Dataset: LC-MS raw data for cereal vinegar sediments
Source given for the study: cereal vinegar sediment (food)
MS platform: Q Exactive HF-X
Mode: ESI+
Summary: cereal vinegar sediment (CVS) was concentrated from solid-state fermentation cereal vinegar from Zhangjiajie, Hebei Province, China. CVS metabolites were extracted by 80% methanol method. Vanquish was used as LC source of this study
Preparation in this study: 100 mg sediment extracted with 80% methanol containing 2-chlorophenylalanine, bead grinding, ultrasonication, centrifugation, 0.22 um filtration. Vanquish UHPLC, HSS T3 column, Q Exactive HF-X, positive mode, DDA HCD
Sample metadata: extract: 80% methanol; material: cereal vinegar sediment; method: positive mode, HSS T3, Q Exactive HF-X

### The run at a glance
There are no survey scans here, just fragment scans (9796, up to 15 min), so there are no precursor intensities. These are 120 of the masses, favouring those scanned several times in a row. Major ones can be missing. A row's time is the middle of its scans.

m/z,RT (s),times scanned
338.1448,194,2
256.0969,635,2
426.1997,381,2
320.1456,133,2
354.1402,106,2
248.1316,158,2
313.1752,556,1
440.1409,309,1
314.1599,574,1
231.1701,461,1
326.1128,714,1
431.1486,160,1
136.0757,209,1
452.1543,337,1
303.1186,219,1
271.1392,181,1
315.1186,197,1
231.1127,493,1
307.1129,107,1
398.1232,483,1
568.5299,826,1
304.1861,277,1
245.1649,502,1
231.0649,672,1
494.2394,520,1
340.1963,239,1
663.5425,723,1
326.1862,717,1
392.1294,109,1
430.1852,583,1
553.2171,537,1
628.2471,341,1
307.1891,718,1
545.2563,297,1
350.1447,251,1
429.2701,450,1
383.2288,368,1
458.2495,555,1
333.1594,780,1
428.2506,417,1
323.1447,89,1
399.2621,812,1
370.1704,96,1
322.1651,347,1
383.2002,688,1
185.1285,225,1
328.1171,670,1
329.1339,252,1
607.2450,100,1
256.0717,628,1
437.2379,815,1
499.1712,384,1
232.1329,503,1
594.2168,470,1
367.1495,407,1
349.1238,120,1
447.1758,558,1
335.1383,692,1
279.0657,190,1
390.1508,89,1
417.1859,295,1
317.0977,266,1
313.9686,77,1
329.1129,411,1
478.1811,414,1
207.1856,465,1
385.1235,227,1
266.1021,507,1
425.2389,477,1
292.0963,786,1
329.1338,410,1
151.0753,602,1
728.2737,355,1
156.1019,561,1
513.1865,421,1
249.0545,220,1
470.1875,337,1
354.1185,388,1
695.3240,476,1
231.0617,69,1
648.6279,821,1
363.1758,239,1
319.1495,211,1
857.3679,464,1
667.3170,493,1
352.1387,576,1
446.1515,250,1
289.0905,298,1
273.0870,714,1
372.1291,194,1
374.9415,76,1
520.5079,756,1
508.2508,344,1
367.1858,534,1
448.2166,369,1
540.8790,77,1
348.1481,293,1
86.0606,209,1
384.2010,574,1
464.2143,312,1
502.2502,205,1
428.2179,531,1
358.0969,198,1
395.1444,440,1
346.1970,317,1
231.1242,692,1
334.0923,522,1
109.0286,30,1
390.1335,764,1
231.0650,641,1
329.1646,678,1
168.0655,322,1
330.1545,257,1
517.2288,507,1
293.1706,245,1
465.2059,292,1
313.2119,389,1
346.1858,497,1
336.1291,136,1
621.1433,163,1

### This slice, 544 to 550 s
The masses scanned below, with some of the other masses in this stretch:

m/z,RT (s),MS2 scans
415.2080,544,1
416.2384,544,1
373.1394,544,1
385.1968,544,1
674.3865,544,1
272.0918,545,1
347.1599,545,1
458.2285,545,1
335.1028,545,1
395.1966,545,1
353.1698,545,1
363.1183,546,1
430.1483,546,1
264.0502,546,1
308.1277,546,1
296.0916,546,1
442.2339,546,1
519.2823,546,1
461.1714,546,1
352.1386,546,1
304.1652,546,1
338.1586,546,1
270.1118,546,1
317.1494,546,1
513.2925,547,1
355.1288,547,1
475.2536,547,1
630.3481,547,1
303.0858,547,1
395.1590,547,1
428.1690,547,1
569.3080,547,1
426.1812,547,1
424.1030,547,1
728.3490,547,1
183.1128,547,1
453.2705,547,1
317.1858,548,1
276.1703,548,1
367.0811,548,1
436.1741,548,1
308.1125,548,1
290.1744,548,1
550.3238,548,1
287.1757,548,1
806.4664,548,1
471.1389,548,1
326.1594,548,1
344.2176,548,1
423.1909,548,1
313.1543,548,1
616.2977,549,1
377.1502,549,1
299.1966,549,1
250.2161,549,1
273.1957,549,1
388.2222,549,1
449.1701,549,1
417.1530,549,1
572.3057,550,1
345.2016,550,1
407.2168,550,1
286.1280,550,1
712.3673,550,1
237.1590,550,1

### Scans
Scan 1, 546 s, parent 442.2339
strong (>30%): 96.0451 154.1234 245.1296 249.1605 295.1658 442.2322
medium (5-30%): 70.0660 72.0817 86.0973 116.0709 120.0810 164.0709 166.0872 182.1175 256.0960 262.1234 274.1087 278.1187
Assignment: Tentative formulas, best first: C24H32N3O5+ 0.67. Top candidate: [M+H]+ of C24H31N3O5. Under C24H32N3O5+: assigned ions: 295.1658 C15H23N2O4+, 278.1187 C18H16NO2+, 274.1087 C15H16NO4+, 262.1234 C18H16NO+, 249.1605 C14H21N2O2+, 245.1296 C14H17N2O2+, 182.1175 C10H16NO2+, 166.0872 C9H12NO2+, 164.0709 C9H10NO2+, 154.1234 C9H16NO+, 120.0810 C8H10N+, 116.0709 C5H10NO2+, 96.0451 C5H6NO+, 86.0973 C5H12N+, 72.0817 C4H10N+, 70.0660 C4H8N+. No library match.

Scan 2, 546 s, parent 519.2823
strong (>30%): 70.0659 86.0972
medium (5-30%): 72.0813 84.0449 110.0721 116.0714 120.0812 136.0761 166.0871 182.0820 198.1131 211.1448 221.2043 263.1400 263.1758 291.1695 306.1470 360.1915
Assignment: Fragments with one fitting formula: 136.0761 C8H10NO+, 120.0812 C8H10N+, 116.0714 C5H10NO2+, 110.0721 C5H8N3+, 86.0972 C5H12N+, 84.0449 C4H6NO+, 72.0813 C4H10N+, 70.0659 C4H8N+. Commonly read as 86.0972 (leucine or isoleucine immonium), 70.0659 (proline immonium), though other structures fit. No confident formula. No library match.

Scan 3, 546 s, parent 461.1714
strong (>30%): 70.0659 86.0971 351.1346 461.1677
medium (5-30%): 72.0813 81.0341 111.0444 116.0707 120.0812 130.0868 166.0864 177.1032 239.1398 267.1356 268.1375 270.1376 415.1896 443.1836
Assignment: Fragments with one fitting formula: 130.0868 C6H12NO2+, 120.0812 C8H10N+, 116.0707 C5H10NO2+, 111.0444 C6H7O2+, 86.0971 C5H12N+, 81.0341 C5H5O+, 72.0813 C4H10N+, 70.0659 C4H8N+. Commonly read as 86.0971 (leucine or isoleucine immonium), 70.0659 (proline immonium), though other structures fit. No confident formula. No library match.

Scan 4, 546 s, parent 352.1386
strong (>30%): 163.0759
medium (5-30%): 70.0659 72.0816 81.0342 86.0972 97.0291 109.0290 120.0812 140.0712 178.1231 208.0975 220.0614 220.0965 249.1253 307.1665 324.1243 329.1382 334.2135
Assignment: Best ion formula, uncertain: C17H22NO7+. This scan alone may not settle the call. Estimated probability 0.79.
Annotated peaks:
  220.0614 = C11H10NO4+
  208.0975 = C11H14NO3+
  178.1231 = C11H16NO+
  163.0759 = C10H11O2+
  140.0712 = C7H10NO2+
  120.0812 = C8H10N+
  109.0290 = C6H5O2+
  97.0291 = C5H5O2+
  86.0972 = C5H12N+
  81.0342 = C5H5O+
  72.0816 = C4H10N+
  70.0659 = C4H8N+

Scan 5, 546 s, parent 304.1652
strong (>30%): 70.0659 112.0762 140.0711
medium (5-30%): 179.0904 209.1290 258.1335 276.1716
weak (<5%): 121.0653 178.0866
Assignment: Best ion formula, uncertain: C16H22N3O3+. Estimated probability 0.65.
Annotated peaks:
  276.1716 = C15H22N3O2+
  209.1290 = C11H17N2O2+
  178.0866 = C10H12NO2+
  140.0711 = C7H10NO2+
  121.0653 = C8H9O+
  112.0762 = C6H10NO+
  70.0659 = C4H8N+
Candidates for C16H21N3O3 [M+H]+, with the chance of each:
  CC(=O)N1CCCC1C(=O)NC(Cc1ccccc1)C(N)=O: 0.17
  something else: 0.83

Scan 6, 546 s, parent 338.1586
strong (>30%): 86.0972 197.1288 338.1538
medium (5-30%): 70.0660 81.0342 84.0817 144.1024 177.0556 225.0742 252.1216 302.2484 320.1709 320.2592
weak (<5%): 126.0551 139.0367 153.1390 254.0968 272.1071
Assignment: Fragments with one fitting formula: 144.1024 C7H14NO2+, 86.0972 C5H12N+, 84.0817 C5H10N+, 81.0342 C5H5O+, 70.0660 C4H8N+. Commonly read as 86.0972 (leucine or isoleucine immonium), though other structures fit. No confident formula. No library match.

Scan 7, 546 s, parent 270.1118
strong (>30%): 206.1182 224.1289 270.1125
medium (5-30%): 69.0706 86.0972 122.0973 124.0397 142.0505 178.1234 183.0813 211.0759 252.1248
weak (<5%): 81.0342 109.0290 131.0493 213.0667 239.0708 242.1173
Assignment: Likely calcium adduct ion: CaC10H20N3O3+. Estimated probability 0.57.

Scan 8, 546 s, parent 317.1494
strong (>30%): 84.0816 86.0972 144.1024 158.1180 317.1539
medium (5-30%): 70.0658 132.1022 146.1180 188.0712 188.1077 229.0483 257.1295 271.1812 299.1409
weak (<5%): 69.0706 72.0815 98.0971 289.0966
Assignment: C17H21N2O4+; most likely C17H20N2O4 as [M+H]+. No structure assigned. Estimated probability 0.81.
Annotated peaks:
  317.1539 = C17H21N2O4+ precursor
  299.1409 = C17H19N2O3+
  257.1295 = C15H17N2O2+
  188.1077 = C12H14NO+
  188.0712 = C11H10NO2+
  158.1180 = C8H16NO2+
  146.1180 = C7H16NO2+
  144.1024 = C7H14NO2+
  132.1022 = C6H14NO2+
  98.0971 = C6H12N+
  86.0972 = C5H12N+
  84.0816 = C5H10N+
  72.0815 = C4H10N+
  70.0658 = C4H8N+
  69.0706 = C5H9+

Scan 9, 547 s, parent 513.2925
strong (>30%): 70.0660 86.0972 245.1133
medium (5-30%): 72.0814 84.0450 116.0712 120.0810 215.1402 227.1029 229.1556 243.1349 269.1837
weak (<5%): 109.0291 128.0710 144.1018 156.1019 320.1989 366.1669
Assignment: C24H41N4O8+; most likely C24H40N4O8 as [M+H]+. No structure assigned. Estimated probability 0.96.
Annotated peaks:
  366.1669 = C17H24N3O6+
  320.1989 = C17H26N3O3+
  269.1837 = C9H25N4O5+
  243.1349 = C11H19N2O4+
  229.1556 = C11H21N2O3+
  227.1029 = C10H15N2O4+
  215.1402 = C10H19N2O3+
  156.1019 = C8H14NO2+
  144.1018 = C7H14NO2+
  128.0710 = C6H10NO2+
  120.0810 = C8H10N+
  116.0712 = C5H10NO2+
  109.0291 = C6H5O2+
  86.0972 = C5H12N+
  84.0450 = C4H6NO+
  72.0814 = C4H10N+
  70.0660 = C4H8N+

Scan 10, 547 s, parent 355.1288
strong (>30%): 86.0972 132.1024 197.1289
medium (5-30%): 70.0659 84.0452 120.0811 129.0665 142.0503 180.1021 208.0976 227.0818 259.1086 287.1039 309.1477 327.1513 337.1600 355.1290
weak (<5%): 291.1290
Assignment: Tentative formulas, best first: C19H19N2O5+ 0.88. Top candidate: [M+H]+ of C19H18N2O5. Under C19H19N2O5+: peaks explained: 287.1039 C15H15N2O4+, 259.1086 C14H15N2O3+, 227.0818 C13H11N2O2+, 208.0976 C11H14NO3+, 180.1021 C10H14NO2+, 142.0503 C6H8NO3+, 129.0665 C5H9N2O2+, 120.0811 C8H10N+, 86.0972 C5H12N+, 84.0452 C4H6NO+, 70.0659 C4H8N+. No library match.

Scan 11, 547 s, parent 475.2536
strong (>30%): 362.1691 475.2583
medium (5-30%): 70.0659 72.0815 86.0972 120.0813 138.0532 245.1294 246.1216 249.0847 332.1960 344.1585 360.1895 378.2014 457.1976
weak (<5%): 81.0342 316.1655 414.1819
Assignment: Fragments with one fitting formula: 120.0813 C8H10N+, 86.0972 C5H12N+, 81.0342 C5H5O+, 72.0815 C4H10N+, 70.0659 C4H8N+. Commonly read as 86.0972 (leucine or isoleucine immonium), 70.0659 (proline immonium), though other structures fit. No confident formula. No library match.

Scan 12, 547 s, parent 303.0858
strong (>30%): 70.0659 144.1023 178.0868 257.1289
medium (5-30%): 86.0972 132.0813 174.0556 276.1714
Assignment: Fragments with one fitting formula: 144.1023 C7H14NO2+, 132.0813 C9H10N+, 86.0972 C5H12N+, 70.0659 C4H8N+. Commonly read as 70.0659 (proline immonium), though other structures fit. No confident formula. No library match.

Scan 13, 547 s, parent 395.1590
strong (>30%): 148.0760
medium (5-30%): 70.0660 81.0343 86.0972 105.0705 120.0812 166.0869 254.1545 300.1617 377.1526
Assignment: Fragments with one fitting formula: 120.0812 C8H10N+, 105.0705 C8H9+, 86.0972 C5H12N+, 81.0343 C5H5O+, 70.0660 C4H8N+. Tentative formulas, best first: C22H23N2O5+ 0.10. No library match.

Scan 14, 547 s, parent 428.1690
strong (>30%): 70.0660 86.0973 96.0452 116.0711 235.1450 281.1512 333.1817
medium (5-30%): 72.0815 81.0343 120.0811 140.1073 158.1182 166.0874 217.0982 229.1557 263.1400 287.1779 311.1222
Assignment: Fragments with one fitting formula: 166.0874 C9H12NO2+, 158.1182 C8H16NO2+, 140.1073 C8H14NO+, 120.0811 C8H10N+, 116.0711 C5H10NO2+, 96.0452 C5H6NO+, 86.0973 C5H12N+, 81.0343 C5H5O+, 72.0815 C4H10N+, 70.0660 C4H8N+. Commonly read as 120.0811 (phenylalanine immonium), 86.0973 (leucine or isoleucine immonium), 70.0660 (proline immonium), though other structures fit. No confident formula. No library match.

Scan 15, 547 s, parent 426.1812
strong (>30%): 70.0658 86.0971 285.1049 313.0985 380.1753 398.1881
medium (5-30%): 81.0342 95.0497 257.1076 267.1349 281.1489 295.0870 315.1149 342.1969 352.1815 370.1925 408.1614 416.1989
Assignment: Neutral losses: CO to 398.1881, C2H2O3 to 352.1815. Fragments with one fitting formula: 95.0497 C6H7O+, 86.0971 C5H12N+, 81.0342 C5H5O+, 70.0658 C4H8N+. Commonly read as 86.0971 (leucine or isoleucine immonium), 70.0658 (proline immonium), though other structures fit. No confident formula. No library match.

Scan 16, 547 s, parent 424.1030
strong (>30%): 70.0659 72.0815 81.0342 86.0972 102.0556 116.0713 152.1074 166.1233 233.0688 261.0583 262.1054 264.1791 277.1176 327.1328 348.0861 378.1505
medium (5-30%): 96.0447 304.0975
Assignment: Fragments with one fitting formula: 166.1233 C10H16NO+, 152.1074 C9H14NO+, 116.0713 C5H10NO2+, 102.0556 C4H8NO2+, 96.0447 C5H6NO+, 86.0972 C5H12N+, 81.0342 C5H5O+, 72.0815 C4H10N+, 70.0659 C4H8N+. Commonly read as 86.0972 (leucine or isoleucine immonium), 70.0659 (proline immonium), though other structures fit. Tentative formulas, best first: C17H23NNaO8S+ 0.19. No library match.

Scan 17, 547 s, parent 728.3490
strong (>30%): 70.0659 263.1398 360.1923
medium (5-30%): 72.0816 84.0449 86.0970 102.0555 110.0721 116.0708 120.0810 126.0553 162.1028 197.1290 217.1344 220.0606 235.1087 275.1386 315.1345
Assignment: Fragments with one fitting formula: 162.1028 C9H12N3+, 126.0553 C6H8NO2+, 120.0810 C8H10N+, 116.0708 C5H10NO2+, 102.0555 C4H8NO2+, 86.0970 C5H12N+, 84.0449 C4H6NO+, 72.0816 C4H10N+, 70.0659 C4H8N+. Commonly read as 86.0970 (leucine or isoleucine immonium), 70.0659 (proline immonium), though other structures fit. No confident formula. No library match.

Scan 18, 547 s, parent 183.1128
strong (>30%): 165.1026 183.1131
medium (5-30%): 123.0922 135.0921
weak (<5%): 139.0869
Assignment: The ion is C9H15N2O2+. Estimated probability 0.99.
Annotated peaks:
  183.1131 = C9H15N2O2+ precursor
  165.1026 = C9H13N2O+
  139.0869 = C7H11N2O+
  135.0921 = C8H11N2+
  123.0922 = C7H11N2+

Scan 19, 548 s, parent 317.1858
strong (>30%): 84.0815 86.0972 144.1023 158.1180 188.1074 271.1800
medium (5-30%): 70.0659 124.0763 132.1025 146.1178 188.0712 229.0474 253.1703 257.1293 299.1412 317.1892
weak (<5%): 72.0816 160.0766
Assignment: C18H25N2O3+; most likely C18H24N2O3 as [M+H]+. No structure assigned. Estimated probability 0.85.
Annotated peaks:
  317.1892 = C18H25N2O3+ precursor
  257.1293 = C15H17N2O2+
  253.1703 = C17H21N2+
  188.1074 = C12H14NO+
  188.0712 = C11H10NO2+
  160.0766 = C10H10NO+
  158.1180 = C8H16NO2+
  146.1178 = C7H16NO2+
  144.1023 = C7H14NO2+
  132.1025 = C6H14NO2+
  124.0763 = C7H10NO+
  86.0972 = C5H12N+
  84.0815 = C5H10N+
  72.0816 = C4H10N+
  70.0659 = C4H8N+

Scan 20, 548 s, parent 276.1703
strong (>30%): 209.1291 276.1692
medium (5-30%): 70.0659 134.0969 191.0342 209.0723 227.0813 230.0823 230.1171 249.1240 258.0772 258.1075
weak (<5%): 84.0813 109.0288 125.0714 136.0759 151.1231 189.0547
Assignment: Fragments with one fitting formula: 151.1231 C9H15N2+, 134.0969 C9H12N+, 125.0714 C6H9N2O+, 109.0288 C6H5O2+, 84.0813 C5H10N+, 70.0659 C4H8N+. Commonly read as 70.0659 (proline immonium), though other structures fit. Tentative formulas, best first: C15H22N3O2+ 0.49. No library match.

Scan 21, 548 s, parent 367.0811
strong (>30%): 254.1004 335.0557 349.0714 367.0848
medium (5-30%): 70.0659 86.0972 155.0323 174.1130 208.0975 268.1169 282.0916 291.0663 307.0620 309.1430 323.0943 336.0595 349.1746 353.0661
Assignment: Neutral losses: H2O to 349.0714, CH4O to 335.0557. Fragments with one fitting formula: 86.0972 C5H12N+, 70.0659 C4H8N+. Tentative formulas, best first: C12H19N2O9S+ 0.14. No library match.

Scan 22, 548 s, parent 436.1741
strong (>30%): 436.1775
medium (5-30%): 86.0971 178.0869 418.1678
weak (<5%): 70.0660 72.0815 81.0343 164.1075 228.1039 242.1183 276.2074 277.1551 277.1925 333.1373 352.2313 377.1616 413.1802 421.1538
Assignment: Best ion formula, uncertain: C25H26NO6+. Estimated probability 0.72.
Annotated peaks:
  436.1775 = C25H26NO6+ precursor
  421.1538 = C24H23NO6+•
  418.1678 = C25H24NO5+
  333.1373 = C21H19NO3+•
  242.1183 = C15H16NO2+
  228.1039 = C14H14NO2+
  178.0869 = C10H12NO2+
  164.1075 = C10H14NO+
  86.0971 = C5H12N+
  81.0343 = C5H5O+
  72.0815 = C4H10N+
  70.0660 = C4H8N+

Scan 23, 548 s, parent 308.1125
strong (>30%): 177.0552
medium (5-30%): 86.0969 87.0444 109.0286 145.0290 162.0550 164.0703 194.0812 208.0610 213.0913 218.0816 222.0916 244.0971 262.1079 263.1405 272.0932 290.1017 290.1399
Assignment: C15H18NO6+; most likely C15H17NO6 as [M+H]+. No structure assigned. Estimated probability 0.84.
Annotated peaks:
  272.0932 = C15H14NO4+
  262.1079 = C14H16NO4+
  244.0971 = C14H14NO3+
  218.0816 = C12H12NO3+
  213.0913 = C14H13O2+
  208.0610 = C10H10NO4+
  194.0812 = C10H12NO3+
  177.0552 = C10H9O3+
  162.0550 = C9H8NO2+
  145.0290 = C9H5O2+
  109.0286 = C6H5O2+
  87.0444 = C4H7O2+
  86.0969 = C5H12N+

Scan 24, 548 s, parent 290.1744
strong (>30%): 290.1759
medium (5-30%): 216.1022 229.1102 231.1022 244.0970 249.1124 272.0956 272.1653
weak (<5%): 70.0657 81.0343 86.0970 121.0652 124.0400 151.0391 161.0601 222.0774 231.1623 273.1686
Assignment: Best ion formula, uncertain: C17H24NO3+. Estimated probability 0.72.
Annotated peaks:
  290.1759 = C17H24NO3+ precursor
  272.1653 = C17H22NO2+
  231.1623 = C15H21NO+•
  231.1022 = C14H15O3+
  229.1102 = C14H15NO2+•
  216.1022 = C13H14NO2+
  161.0601 = C10H9O2+
  151.0391 = C8H7O3+
  124.0400 = C6H6NO2+
  121.0652 = C8H9O+
  86.0970 = C5H12N+
  81.0343 = C5H5O+
  70.0657 = C4H8N+

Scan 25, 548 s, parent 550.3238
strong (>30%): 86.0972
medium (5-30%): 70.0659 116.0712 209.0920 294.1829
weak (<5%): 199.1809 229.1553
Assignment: The ion is C27H44N5O7+. Another ion of the same compound would help confirm this. Estimated probability 0.94.
Annotated peaks:
  294.1829 = C15H24N3O3+
  229.1553 = C11H21N2O3+
  199.1809 = C11H23N2O+
  116.0712 = C5H10NO2+
  86.0972 = C5H12N+
  70.0659 = C4H8N+

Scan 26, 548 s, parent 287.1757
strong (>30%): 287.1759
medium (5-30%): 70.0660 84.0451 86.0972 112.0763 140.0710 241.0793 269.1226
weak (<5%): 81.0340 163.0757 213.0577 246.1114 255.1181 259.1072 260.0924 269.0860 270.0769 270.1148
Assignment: Best ion formula, uncertain: C17H23N2O2+. Estimated probability 0.72.
Annotated peaks:
  287.1759 = C17H23N2O2+ precursor
  163.0757 = C10H11O2+
  140.0710 = C7H10NO2+
  112.0763 = C6H10NO+
  86.0972 = C5H12N+
  84.0451 = C4H6NO+
  81.0340 = C5H5O+
  70.0660 = C4H8N+

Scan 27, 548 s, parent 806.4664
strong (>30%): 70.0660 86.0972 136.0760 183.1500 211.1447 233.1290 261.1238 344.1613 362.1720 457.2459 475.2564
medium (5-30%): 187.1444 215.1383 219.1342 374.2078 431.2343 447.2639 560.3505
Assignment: Fragments with one fitting formula: 136.0760 C8H10NO+, 86.0972 C5H12N+, 70.0660 C4H8N+. Commonly read as 136.0760 (tyrosine immonium), 86.0972 (leucine or isoleucine immonium), 70.0660 (proline immonium), though other structures fit. No confident formula. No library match.

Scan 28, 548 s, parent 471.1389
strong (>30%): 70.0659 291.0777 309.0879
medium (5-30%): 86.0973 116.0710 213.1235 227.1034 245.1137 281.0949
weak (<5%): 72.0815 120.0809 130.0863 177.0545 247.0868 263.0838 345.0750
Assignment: Neutral losses: C6H10O5 to 309.0879, C6H12O6 to 291.0777. Fragments with one fitting formula: 116.0710 C5H10NO2+, 86.0973 C5H12N+, 70.0659 C4H8N+. Commonly read as 86.0973 (leucine or isoleucine immonium), 70.0659 (proline immonium), though other structures fit. No confident formula. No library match.

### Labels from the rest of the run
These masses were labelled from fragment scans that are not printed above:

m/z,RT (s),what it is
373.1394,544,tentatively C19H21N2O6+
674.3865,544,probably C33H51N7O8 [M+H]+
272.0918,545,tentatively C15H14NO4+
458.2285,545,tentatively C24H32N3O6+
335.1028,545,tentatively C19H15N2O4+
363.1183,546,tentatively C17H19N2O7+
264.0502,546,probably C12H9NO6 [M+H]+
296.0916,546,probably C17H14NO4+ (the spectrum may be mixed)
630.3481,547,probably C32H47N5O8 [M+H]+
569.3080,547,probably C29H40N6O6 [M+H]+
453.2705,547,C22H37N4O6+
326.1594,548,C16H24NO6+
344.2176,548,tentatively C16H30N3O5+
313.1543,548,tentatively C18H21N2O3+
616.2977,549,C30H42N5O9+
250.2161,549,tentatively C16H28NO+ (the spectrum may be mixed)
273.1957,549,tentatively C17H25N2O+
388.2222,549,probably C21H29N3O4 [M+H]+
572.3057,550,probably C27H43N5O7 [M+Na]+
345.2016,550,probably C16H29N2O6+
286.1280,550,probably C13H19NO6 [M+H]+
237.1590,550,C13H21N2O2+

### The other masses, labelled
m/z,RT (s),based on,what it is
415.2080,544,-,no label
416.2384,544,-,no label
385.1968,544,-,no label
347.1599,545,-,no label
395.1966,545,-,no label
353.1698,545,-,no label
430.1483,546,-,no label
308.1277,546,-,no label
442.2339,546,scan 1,no label
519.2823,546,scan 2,no label
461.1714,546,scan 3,no label
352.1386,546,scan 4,tentatively C17H22NO7+
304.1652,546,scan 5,tentatively C16H22N3O3+
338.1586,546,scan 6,no label
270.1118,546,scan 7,probably a calcium adduct ion
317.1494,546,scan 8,probably C17H20N2O4 [M+H]+
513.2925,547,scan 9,probably C24H40N4O8 [M+H]+
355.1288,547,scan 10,no label
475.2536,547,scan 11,no label
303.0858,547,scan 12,no label
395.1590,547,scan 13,no label
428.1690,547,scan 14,no label
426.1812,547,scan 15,no label
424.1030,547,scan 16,no label
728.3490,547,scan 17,no label
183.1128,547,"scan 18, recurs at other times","C9H15N2O2+ (perhaps background, or a peak's tail)"
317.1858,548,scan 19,probably C18H24N2O3 [M+H]+
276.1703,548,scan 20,no label
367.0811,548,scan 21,no label
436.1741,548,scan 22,tentatively C25H26NO6+
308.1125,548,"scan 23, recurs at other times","probably C15H17NO6 [M+H]+ (perhaps background, or a peak's tail)"
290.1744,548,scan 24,tentatively C17H24NO3+
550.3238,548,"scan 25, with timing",probably [M+H]+ of the molecule that gives 572.3057 (C27H43N5O7)
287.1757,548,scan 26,tentatively C17H23N2O2+
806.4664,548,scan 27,no label
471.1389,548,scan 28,no label
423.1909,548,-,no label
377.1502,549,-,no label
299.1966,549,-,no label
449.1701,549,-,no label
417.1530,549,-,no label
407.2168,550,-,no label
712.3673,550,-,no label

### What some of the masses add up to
- At 550 s, 2 masses probably come from one molecule, C27H43N5O7: 572.3057 [M+Na]+ and 550.3238 [M+H]+.